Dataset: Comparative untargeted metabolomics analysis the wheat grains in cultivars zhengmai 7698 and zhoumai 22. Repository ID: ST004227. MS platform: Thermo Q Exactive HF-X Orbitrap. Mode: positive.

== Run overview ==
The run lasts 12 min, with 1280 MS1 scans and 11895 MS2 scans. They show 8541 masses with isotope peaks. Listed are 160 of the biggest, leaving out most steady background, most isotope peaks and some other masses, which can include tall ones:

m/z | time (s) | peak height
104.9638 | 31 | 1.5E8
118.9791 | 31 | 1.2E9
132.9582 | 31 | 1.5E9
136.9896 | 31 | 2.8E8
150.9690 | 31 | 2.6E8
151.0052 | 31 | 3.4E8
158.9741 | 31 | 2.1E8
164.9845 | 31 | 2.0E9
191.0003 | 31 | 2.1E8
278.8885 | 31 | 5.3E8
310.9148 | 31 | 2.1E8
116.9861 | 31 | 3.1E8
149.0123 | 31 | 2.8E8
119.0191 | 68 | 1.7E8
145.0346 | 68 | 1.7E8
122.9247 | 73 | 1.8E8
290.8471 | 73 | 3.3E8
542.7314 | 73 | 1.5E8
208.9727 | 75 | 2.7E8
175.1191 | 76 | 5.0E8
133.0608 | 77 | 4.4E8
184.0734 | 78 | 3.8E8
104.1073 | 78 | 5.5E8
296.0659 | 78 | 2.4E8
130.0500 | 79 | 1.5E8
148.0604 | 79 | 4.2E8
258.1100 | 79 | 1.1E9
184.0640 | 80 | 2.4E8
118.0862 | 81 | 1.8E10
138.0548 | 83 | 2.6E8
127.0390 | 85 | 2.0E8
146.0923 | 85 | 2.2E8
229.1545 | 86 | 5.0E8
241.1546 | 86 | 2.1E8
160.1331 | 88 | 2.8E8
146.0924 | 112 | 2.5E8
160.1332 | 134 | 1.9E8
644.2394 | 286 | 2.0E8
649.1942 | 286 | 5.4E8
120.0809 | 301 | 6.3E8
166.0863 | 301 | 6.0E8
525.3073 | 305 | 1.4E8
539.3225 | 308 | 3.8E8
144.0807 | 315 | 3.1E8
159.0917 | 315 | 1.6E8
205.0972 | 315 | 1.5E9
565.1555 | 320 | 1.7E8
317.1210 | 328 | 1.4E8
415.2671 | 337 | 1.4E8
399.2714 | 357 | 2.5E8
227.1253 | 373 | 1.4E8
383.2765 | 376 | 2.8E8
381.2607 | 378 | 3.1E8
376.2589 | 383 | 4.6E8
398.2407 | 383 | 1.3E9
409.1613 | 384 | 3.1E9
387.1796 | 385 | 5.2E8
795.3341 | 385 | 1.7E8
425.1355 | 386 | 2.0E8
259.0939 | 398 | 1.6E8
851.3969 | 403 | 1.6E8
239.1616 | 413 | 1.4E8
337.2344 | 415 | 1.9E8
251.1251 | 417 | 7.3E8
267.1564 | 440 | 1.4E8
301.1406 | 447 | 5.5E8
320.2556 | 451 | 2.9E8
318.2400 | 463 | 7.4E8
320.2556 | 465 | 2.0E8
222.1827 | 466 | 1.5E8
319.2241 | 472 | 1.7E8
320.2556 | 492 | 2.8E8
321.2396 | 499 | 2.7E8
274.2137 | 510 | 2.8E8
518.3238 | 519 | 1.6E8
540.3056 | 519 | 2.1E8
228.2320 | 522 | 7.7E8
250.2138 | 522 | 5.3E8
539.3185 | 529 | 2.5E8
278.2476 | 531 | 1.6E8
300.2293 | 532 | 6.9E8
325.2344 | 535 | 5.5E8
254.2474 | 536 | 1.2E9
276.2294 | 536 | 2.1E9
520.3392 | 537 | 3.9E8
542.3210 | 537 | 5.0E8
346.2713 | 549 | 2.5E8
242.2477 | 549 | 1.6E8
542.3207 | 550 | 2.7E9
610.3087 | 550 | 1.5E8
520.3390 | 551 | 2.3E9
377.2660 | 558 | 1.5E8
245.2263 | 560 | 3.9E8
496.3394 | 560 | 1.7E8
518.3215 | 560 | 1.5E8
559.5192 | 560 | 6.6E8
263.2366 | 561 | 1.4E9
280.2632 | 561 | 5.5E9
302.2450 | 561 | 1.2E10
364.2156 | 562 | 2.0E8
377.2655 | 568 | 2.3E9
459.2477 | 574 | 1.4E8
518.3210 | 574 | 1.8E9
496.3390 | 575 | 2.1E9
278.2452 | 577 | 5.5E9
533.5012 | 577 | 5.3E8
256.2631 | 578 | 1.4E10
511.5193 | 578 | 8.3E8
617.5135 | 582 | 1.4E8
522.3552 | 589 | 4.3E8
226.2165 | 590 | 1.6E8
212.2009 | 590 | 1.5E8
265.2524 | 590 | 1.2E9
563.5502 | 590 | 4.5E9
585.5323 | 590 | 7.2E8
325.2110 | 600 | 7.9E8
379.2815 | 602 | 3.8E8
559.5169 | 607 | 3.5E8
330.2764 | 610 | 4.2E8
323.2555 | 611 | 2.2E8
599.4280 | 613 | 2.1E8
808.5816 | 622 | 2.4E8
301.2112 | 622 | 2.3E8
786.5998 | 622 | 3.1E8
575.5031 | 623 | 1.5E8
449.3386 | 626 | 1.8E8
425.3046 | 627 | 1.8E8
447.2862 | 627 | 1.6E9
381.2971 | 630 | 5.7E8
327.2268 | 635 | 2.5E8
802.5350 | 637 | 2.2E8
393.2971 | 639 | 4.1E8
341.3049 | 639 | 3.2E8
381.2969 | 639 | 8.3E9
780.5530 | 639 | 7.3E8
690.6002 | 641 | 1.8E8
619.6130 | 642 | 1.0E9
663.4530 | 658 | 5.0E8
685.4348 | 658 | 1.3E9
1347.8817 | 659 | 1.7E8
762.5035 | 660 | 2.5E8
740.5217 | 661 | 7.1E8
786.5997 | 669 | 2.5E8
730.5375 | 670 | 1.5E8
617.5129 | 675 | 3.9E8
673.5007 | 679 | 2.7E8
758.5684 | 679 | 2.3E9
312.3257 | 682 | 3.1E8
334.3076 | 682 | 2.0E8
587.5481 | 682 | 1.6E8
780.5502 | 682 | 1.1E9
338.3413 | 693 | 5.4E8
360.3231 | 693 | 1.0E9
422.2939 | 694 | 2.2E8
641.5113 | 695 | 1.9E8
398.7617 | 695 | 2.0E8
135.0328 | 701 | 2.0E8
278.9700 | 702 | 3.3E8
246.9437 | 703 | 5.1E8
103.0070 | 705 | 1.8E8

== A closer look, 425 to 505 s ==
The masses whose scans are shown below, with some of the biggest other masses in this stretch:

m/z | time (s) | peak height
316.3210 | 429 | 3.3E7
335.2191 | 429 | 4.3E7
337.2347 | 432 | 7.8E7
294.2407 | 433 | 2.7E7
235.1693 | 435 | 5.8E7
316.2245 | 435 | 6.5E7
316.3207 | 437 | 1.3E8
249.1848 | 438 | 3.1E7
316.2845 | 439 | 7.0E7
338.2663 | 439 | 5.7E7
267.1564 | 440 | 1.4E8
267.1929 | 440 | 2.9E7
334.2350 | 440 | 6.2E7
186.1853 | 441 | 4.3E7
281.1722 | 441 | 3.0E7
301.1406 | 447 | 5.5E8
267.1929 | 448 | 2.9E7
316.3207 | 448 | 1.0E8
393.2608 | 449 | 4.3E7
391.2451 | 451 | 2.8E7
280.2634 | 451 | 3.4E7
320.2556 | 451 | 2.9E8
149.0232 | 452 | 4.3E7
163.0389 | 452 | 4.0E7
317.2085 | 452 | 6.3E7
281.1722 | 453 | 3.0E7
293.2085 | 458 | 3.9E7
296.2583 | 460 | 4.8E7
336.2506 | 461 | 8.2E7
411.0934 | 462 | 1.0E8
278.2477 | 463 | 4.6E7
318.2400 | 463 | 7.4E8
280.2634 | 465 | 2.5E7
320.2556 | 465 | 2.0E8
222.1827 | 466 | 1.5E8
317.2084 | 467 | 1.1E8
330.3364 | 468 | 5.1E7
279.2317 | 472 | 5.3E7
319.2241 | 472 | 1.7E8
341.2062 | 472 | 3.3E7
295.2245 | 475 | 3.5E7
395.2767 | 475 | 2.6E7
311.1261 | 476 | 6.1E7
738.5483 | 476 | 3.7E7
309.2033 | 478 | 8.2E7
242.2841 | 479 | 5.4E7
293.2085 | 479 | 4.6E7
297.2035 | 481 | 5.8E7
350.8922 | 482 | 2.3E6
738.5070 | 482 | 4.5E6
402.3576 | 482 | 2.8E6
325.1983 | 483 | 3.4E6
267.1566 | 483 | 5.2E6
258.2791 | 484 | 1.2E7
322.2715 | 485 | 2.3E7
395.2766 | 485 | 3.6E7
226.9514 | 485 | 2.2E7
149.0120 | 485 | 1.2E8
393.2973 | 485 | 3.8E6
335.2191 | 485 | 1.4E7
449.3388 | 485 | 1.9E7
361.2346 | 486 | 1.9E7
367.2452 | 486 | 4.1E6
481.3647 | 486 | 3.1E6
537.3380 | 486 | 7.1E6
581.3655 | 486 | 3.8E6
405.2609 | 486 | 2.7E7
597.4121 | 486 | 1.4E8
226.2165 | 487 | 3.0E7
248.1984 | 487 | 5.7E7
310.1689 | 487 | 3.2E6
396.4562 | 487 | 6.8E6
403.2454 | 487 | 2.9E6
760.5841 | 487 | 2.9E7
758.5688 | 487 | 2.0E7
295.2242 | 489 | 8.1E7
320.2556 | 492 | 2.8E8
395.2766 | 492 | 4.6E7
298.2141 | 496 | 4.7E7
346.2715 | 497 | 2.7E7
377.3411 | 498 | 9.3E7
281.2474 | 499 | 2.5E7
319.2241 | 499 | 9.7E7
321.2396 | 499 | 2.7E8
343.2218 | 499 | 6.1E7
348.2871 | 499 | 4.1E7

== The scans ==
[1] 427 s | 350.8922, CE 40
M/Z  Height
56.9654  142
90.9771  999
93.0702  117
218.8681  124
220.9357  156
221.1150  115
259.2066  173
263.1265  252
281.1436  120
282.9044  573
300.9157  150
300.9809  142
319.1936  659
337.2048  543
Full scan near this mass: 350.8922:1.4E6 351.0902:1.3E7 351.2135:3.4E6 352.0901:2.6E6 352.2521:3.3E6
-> Reads as inorganic or metal-containing ion. The spectrum may be mixed.

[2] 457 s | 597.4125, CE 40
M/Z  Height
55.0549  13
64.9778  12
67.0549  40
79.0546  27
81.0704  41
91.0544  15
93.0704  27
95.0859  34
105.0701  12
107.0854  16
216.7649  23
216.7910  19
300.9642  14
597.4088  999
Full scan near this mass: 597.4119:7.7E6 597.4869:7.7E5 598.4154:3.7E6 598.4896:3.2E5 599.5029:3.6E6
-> Low-mass fragments fit 107.0854 C8H11+, 105.0701 C8H9+, 95.0859 C7H11+, 93.0704 C7H9+, 91.0544 C7H7+, 81.0704 C6H9+, 79.0546 C6H7+, 67.0549 C5H7+, 55.0549 C4H7+. Commonly read as 91.0544 (benzyl or tropylium), though other structures fit. Tentative formulas, best first: C32H57N2O8+ 0.09.

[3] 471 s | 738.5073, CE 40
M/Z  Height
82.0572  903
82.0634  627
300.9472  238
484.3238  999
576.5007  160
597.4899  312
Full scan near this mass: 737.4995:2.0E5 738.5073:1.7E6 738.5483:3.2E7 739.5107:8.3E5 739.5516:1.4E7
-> Ion formula C41H73NO8P+; adduct and structure open. This scan alone may not settle the call. The spectrum may be mixed.

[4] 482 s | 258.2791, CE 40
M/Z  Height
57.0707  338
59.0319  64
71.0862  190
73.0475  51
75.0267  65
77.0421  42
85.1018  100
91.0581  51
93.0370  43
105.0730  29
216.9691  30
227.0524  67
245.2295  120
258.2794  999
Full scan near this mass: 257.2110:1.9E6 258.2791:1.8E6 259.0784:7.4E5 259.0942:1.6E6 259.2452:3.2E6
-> Ion formula C16H36NO+; adduct and structure open.
Assigned peaks:
- 258.2794 = C16H36NO+ precursor
- 85.1018 = C6H13+ (loss of C10H23NO)
- 71.0862 = C5H11+ (loss of C11H25NO)
- 57.0707 = C4H9+

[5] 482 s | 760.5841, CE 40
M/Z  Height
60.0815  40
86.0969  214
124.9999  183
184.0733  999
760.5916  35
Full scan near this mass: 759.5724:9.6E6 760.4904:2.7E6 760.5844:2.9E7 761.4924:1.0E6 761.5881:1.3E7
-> phosphatidylcholine; PC 34:1; C42H82NO8P; [M+H]+.
Assigned peaks:
- 760.5916 = C42H83NO8P+ precursor
- 184.0733 = C5H15NO4P+
- 124.9999 = C2H6O4P+
- 86.0969 = C5H12N+
- 60.0815 = C3H10N+

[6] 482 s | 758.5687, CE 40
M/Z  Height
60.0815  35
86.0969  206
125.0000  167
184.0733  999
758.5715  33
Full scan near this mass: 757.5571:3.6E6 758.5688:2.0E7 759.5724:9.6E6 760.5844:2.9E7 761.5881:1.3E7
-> Lipid: PC 34:2 (C42H80NO8P, [M+H]+).
Assigned peaks:
- 758.5715 = C42H81NO8P+ precursor
- 184.0733 = C5H15NO4P+
- 125.0000 = C2H6O4P+
- 86.0969 = C5H12N+

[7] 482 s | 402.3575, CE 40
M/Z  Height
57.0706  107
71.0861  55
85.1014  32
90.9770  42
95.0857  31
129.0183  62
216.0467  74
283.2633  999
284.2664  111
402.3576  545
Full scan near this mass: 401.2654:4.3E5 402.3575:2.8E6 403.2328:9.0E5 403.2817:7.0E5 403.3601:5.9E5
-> Ion formula C23H48NO4+; adduct and structure open.
Ranked candidates for C23H48NO4 [M]+:
- 2-hexadecanoyloxyethyl-bis(2-hydroxyethyl)-methylazanium, CCCCCCCCCCCCCCCC(=O)OCC[N+](C)(CCO)CCO: 0.37
- something else: 0.63
Assigned peaks:
- 402.3576 = C23H48NO4+ precursor
- 283.2633 = C18H35O2+ (loss of C5H13NO2)
- 71.0861 = C5H11+
- 57.0706 = C4H9+

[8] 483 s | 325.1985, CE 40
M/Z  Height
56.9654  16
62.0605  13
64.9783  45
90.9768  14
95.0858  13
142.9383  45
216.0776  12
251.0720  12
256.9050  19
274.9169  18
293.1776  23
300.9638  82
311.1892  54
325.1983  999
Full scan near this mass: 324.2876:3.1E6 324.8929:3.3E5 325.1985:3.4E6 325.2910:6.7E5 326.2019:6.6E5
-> Ion formula probably C16H30NaO5+. This ion alone may not settle the call.

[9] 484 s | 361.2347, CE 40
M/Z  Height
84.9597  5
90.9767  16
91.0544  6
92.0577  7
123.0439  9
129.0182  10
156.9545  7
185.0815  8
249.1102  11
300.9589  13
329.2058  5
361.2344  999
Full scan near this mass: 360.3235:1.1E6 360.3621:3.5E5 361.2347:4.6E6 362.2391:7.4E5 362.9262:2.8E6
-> Ion formula probably C20H34NaO4+. This scan alone may not settle the call.

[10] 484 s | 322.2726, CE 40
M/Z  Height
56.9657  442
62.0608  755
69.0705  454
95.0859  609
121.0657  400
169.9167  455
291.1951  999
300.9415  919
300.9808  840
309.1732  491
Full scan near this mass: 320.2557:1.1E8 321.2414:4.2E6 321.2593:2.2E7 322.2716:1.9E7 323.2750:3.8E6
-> Lipid: NAE 18:3 (C20H35NO2, [M+H]+).
Assigned peaks:
- 121.0657 = C8H9O+
- 95.0859 = C7H11+
- 69.0705 = C5H9+
- 62.0608 = C2H8NO+

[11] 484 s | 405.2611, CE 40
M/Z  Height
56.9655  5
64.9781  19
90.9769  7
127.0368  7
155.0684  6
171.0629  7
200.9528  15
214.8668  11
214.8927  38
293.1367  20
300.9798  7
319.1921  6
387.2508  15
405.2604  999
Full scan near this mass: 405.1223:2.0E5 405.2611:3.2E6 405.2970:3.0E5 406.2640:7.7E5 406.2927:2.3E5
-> Ion formula probably C22H38NaO5+.

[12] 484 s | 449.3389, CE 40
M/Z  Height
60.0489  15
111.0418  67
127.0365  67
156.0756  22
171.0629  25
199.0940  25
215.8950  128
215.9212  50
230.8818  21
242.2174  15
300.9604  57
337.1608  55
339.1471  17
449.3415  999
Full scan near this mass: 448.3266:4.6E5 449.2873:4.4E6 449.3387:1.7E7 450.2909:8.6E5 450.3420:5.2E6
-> Ion formula C29H46NaO2+; adduct and structure open. This ion alone may not settle the call.

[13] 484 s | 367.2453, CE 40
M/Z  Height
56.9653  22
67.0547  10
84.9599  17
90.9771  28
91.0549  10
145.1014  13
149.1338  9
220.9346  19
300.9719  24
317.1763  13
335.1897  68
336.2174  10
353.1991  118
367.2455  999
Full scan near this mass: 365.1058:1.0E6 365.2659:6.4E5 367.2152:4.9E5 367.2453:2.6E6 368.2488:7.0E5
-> Low-mass fragments fit 145.1014 C11H13+, 91.0549 C7H7+, 67.0547 C5H7+.

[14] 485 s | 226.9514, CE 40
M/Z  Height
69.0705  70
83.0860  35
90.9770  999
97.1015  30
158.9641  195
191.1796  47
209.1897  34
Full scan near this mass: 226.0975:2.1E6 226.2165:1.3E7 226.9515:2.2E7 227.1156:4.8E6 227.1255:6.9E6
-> Reads as salt cluster ion. The spectrum may be mixed.

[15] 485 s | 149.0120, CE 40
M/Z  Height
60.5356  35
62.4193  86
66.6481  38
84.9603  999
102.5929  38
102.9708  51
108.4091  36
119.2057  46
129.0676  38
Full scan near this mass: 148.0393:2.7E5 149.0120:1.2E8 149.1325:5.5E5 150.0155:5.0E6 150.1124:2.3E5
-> Probably not a sample metabolite as such: calcium adduct ion, CaC3H9O4+. This scan alone may not settle the call.

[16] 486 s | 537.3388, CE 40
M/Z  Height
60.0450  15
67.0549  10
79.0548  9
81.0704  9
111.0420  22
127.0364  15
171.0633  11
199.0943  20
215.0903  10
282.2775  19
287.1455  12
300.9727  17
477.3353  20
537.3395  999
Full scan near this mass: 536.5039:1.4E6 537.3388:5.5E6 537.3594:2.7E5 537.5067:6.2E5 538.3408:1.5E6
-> C28H50NaO8+; most likely C28H50O8 as [M+Na]+. No structure assigned.
Ranked candidates for C28H50O8 [M+Na]+:
- CC(C)(C)CC(C)(C)c1ccc(OCCOCCOCCOCCOCCOCCOCCO)cc1: 0.49
- CCCCCC(C)(C)c1ccc(OCCOCCOCCOCCOCCOCCOCCO)cc1: 0.05
- something else: 0.46
Assigned peaks:
- 537.3395 = C28H50NaO8+ precursor
- 215.0903 = C8H16NaO5+
- 199.0943 = C8H16NaO4+
- 171.0633 = C6H12NaO4+
- 127.0364 = C4H8NaO3+
- 111.0420 = C4H8NaO2+
- 81.0704 = C6H9+
- 79.0548 = C6H7+
- 67.0549 = C5H7+

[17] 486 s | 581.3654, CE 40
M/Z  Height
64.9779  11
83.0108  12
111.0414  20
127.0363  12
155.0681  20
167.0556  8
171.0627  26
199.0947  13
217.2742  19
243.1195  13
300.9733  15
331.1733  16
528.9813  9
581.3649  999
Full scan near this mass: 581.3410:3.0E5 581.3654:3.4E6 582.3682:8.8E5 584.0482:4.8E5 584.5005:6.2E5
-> Tentatively Anapoe-X-114, CC(C)(C)CC(C)(C)c1ccc(OCCOCCOCCOCCOCCOCCOCCOCCO)cc1 (C30H54O9, [M+Na]+). Likely class: Benzene and substituted derivatives.
Ranked candidates for C30H54O9 [M+Na]+:
- Anapoe-X-114, CC(C)(C)CC(C)(C)c1ccc(OCCOCCOCCOCCOCCOCCOCCOCCO)cc1: 0.60
- CCCCCCCCc1ccc(OCCOCCOCCOCCOCCOCCOCCOCCO)cc1: 0.05
- something else: 0.35
Assigned peaks:
- 581.3649 = C30H54NaO9+ precursor
- 331.1733 = C14H28NaO7+
- 199.0947 = C8H16NaO4+
- 171.0627 = C6H12NaO4+
- 167.0556 = C5H11O6+
- 155.0681 = C6H12NaO3+
- 127.0363 = C4H8NaO3+
- 111.0414 = C4H8NaO2+
- 83.0108 = C2H4NaO2+

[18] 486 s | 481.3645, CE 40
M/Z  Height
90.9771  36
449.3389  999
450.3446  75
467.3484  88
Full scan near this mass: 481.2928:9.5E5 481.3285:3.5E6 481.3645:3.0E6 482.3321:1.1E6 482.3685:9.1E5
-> Losses from the precursor: CH4O to 449.3389. Tentative formulas, best first: C27H49N2O5+ 0.43. The spectrum may be mixed.

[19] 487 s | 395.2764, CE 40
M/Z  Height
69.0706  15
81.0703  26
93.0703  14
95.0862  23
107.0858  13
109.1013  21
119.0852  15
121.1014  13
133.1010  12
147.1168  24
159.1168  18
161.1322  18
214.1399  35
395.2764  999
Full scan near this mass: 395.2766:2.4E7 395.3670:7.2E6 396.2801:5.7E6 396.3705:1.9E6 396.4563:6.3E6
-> Low-mass fragments fit 161.1322 C12H17+, 159.1168 C12H15+, 147.1168 C11H15+, 133.1010 C10H13+, 121.1014 C9H13+, 119.0852 C9H11+, 109.1013 C8H13+, 107.0858 C8H11+, 95.0862 C7H11+, 93.0703 C7H9+, 81.0703 C6H9+, 69.0706 C5H9+.

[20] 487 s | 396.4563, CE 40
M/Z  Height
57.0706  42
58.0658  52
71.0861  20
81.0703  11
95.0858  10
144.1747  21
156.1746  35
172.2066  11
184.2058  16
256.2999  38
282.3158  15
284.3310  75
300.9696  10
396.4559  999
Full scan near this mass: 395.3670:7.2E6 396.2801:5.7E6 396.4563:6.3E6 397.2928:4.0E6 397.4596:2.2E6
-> C27H58N+; most likely C27H58N as [M]+. No structure assigned. Likely class: Organonitrogen compounds.
Ranked candidates for C27H58N [M]+:
- decyl-methyl-dioctylazanium, CCCCCCCCCC[N+](C)(CCCCCCCC)CCCCCCCC: 0.44
- something else: 0.56
Assigned peaks:
- 396.4559 = C27H58N+ precursor
- 284.3310 = C19H42N+ (loss of C8H16)
- 282.3158 = C19H40N+ (loss of C8H18)
- 256.2999 = C17H38N+ (loss of C10H20)
- 184.2058 = C12H26N+
- 172.2066 = C11H26N+
- 156.1746 = C10H22N+
- 144.1747 = C9H22N+
- 71.0861 = C5H11+
- 58.0658 = C3H8N+
- 57.0706 = C4H9+

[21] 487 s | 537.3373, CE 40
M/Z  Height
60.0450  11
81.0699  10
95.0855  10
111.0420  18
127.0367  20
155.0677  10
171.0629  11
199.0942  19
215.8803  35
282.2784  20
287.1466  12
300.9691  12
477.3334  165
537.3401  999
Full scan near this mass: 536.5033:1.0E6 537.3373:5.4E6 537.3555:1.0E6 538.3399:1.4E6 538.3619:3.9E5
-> Ion formula probably C28H50NaO8+. This scan alone may not settle the call.

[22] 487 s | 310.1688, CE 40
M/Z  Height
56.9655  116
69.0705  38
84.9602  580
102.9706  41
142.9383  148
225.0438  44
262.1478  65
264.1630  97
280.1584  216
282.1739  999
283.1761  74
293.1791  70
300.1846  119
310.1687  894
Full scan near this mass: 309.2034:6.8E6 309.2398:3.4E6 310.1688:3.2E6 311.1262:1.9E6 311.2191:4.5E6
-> Losses from the precursor: CO to 282.1739, CH2O to 280.1584.

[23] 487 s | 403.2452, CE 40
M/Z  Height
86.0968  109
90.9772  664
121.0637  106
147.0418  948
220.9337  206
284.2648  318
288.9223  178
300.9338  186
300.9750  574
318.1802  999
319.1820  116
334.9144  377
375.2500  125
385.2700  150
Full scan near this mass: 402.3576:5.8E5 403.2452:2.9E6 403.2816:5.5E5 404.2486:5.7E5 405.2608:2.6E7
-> Losses from the precursor: CO to 375.2500. Low-mass fragments fit 86.0968 C5H12N+.

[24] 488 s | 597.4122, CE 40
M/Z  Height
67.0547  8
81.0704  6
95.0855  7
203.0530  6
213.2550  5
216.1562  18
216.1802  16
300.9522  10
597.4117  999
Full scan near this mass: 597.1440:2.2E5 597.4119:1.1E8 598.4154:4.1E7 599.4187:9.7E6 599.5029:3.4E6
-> Ion formula C35H58NaO6+; adduct and structure open. This scan alone may not settle the call.

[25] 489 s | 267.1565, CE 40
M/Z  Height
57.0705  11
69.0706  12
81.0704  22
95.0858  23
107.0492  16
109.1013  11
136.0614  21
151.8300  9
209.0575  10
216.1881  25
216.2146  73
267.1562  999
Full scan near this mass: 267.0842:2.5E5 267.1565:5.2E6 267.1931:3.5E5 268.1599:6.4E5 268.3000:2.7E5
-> Ion formula C13H24NaO4+; adduct and structure open. This scan alone may not settle the call.

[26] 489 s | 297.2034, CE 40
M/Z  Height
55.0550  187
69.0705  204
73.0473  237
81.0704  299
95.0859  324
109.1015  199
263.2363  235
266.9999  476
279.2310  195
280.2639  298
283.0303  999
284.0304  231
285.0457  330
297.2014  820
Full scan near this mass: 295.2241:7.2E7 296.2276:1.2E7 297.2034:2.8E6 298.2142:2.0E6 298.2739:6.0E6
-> Low-mass fragments fit 95.0859 C7H11+, 81.0704 C6H9+, 69.0705 C5H9+, 55.0550 C4H7+. The spectrum may be mixed.

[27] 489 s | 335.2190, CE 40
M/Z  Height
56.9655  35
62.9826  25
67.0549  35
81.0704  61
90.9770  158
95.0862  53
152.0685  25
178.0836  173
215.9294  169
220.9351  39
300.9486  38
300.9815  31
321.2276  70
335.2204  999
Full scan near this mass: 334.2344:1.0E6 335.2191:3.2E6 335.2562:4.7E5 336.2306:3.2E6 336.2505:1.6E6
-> Low-mass fragments fit 95.0862 C7H11+, 81.0704 C6H9+, 67.0549 C5H7+.

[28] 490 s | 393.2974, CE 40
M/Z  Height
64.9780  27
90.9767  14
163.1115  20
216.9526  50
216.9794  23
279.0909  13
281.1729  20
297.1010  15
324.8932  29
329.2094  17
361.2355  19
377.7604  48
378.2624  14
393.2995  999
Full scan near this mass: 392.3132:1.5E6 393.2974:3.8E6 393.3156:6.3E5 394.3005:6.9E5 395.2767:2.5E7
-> Not annotated.

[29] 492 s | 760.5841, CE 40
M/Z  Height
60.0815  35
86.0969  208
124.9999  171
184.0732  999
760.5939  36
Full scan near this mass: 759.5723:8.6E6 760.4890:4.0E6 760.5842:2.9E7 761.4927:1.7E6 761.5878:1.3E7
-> PC 34:1, C42H82NO8P, [M+H]+; phosphatidylcholine by its class-specific fragments. Sum composition; the individual chains are not resolved.
Assigned peaks:
- 760.5939 = C42H83NO8P+ precursor
- 184.0732 = C5H15NO4P+
- 124.9999 = C2H6O4P+
- 86.0969 = C5H12N+

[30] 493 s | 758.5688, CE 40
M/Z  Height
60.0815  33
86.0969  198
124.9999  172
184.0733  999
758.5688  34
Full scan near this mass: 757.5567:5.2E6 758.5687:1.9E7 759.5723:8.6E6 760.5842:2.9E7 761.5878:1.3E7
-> Level 3: PC 34:2 | C42H80NO8P | [M+H]+.
Assigned peaks:
- 758.5688 = C42H81NO8P+ precursor
- 184.0733 = C5H15NO4P+
- 124.9999 = C2H6O4P+
- 86.0969 = C5H12N+

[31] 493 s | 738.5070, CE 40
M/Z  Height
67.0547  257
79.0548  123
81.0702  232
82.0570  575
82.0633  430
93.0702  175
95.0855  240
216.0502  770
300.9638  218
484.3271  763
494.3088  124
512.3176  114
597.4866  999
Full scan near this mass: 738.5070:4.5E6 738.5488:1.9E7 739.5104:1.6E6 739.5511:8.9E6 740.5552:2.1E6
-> Ion formula C41H73NO8P+; adduct and structure open. The spectrum may be mixed.

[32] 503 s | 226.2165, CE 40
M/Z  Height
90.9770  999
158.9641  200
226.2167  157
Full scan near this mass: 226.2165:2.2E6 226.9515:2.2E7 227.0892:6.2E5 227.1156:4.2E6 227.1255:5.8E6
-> Ion formula C14H28NO+; adduct and structure open. This scan alone may not settle the call. Much of the strong signal is not assigned to this ion. The spectrum may be mixed.

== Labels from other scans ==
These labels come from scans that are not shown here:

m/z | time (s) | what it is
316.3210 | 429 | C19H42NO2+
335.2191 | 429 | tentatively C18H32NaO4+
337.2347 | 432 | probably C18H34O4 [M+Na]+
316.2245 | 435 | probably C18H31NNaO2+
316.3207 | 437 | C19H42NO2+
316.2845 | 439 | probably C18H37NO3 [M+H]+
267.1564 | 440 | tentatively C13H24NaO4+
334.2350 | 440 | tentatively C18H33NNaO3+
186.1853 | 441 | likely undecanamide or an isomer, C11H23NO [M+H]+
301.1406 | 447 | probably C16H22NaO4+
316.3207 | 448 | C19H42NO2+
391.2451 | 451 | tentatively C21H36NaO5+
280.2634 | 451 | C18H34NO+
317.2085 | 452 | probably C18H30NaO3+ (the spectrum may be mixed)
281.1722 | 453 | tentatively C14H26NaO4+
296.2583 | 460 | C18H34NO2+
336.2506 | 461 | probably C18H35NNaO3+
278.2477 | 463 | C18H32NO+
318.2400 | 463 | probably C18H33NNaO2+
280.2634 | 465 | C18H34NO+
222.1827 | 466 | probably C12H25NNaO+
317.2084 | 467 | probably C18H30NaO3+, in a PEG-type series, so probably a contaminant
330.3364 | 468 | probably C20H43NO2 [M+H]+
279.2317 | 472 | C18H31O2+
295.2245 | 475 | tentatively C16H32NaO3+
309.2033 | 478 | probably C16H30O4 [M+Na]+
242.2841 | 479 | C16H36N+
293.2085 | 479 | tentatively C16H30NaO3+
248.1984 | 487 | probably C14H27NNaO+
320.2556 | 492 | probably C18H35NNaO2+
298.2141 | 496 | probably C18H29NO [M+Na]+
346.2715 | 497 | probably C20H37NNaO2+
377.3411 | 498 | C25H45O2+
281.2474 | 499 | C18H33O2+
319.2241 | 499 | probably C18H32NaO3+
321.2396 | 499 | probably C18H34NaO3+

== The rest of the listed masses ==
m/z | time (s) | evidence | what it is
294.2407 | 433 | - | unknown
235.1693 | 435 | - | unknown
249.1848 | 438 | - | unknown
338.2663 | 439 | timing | probably [M+Na]+ of the molecule that gives 316.2845 (C18H37NO3)
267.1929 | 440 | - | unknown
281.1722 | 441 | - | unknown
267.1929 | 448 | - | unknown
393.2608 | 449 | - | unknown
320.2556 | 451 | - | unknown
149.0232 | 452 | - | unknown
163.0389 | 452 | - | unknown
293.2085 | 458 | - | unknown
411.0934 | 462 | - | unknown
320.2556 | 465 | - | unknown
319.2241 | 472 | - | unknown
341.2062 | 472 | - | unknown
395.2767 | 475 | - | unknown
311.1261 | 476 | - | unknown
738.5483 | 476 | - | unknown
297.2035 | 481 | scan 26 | unknown
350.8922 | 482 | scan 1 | probably an inorganic or metal-containing ion
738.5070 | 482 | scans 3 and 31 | probably C41H73NO8P+ (the spectrum may be mixed)
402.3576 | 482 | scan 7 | C23H48NO4+
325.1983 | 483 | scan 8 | tentatively C16H30NaO5+
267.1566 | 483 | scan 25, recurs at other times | probably C13H24NaO4+ (perhaps background, or a peak's tail)
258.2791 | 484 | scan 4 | C16H36NO+
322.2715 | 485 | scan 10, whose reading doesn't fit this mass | unknown
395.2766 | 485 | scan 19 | unknown
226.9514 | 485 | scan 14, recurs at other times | probably a salt cluster ion (perhaps background, or a peak's tail)
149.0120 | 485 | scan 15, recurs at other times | probably a calcium adduct ion (perhaps background, or a peak's tail)
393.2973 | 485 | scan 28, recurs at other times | unknown (perhaps background, or a peak's tail)
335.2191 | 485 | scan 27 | unknown
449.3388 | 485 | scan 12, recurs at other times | probably C29H46NaO2+ (perhaps background, or a peak's tail)
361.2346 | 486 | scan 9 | tentatively C20H34NaO4+, in a PEG-type series, so probably a contaminant
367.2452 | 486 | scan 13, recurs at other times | unknown (perhaps background, or a peak's tail)
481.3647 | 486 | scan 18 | unknown
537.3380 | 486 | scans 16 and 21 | probably C28H50O8 [M+Na]+
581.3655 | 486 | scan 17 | tentatively Anapoe-X-114, C30H54O9 [M+Na]+, usually a lab contaminant
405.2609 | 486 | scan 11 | tentatively C22H38NaO5+, in a PEG-type series, so probably a contaminant
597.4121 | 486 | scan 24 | probably C35H58NaO6+
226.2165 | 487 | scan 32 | probably C14H28NO+ (the spectrum may be mixed)
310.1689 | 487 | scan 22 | unknown
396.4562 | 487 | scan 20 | probably C27H58N [M]+
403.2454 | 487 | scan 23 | unknown
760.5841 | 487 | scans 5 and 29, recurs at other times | PC 34:1, C42H82NO8P [M+H]+ (perhaps background, or a peak's tail)
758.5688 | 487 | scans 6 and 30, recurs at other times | PC 34:2, C42H80NO8P [M+H]+ (perhaps background, or a peak's tail)
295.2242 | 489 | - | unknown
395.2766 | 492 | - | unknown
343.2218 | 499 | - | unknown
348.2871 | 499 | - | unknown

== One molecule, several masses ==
- At 439 s, 2 masses probably come from one molecule, C18H37NO3: 316.2845 [M+H]+ and 338.2663 [M+Na]+.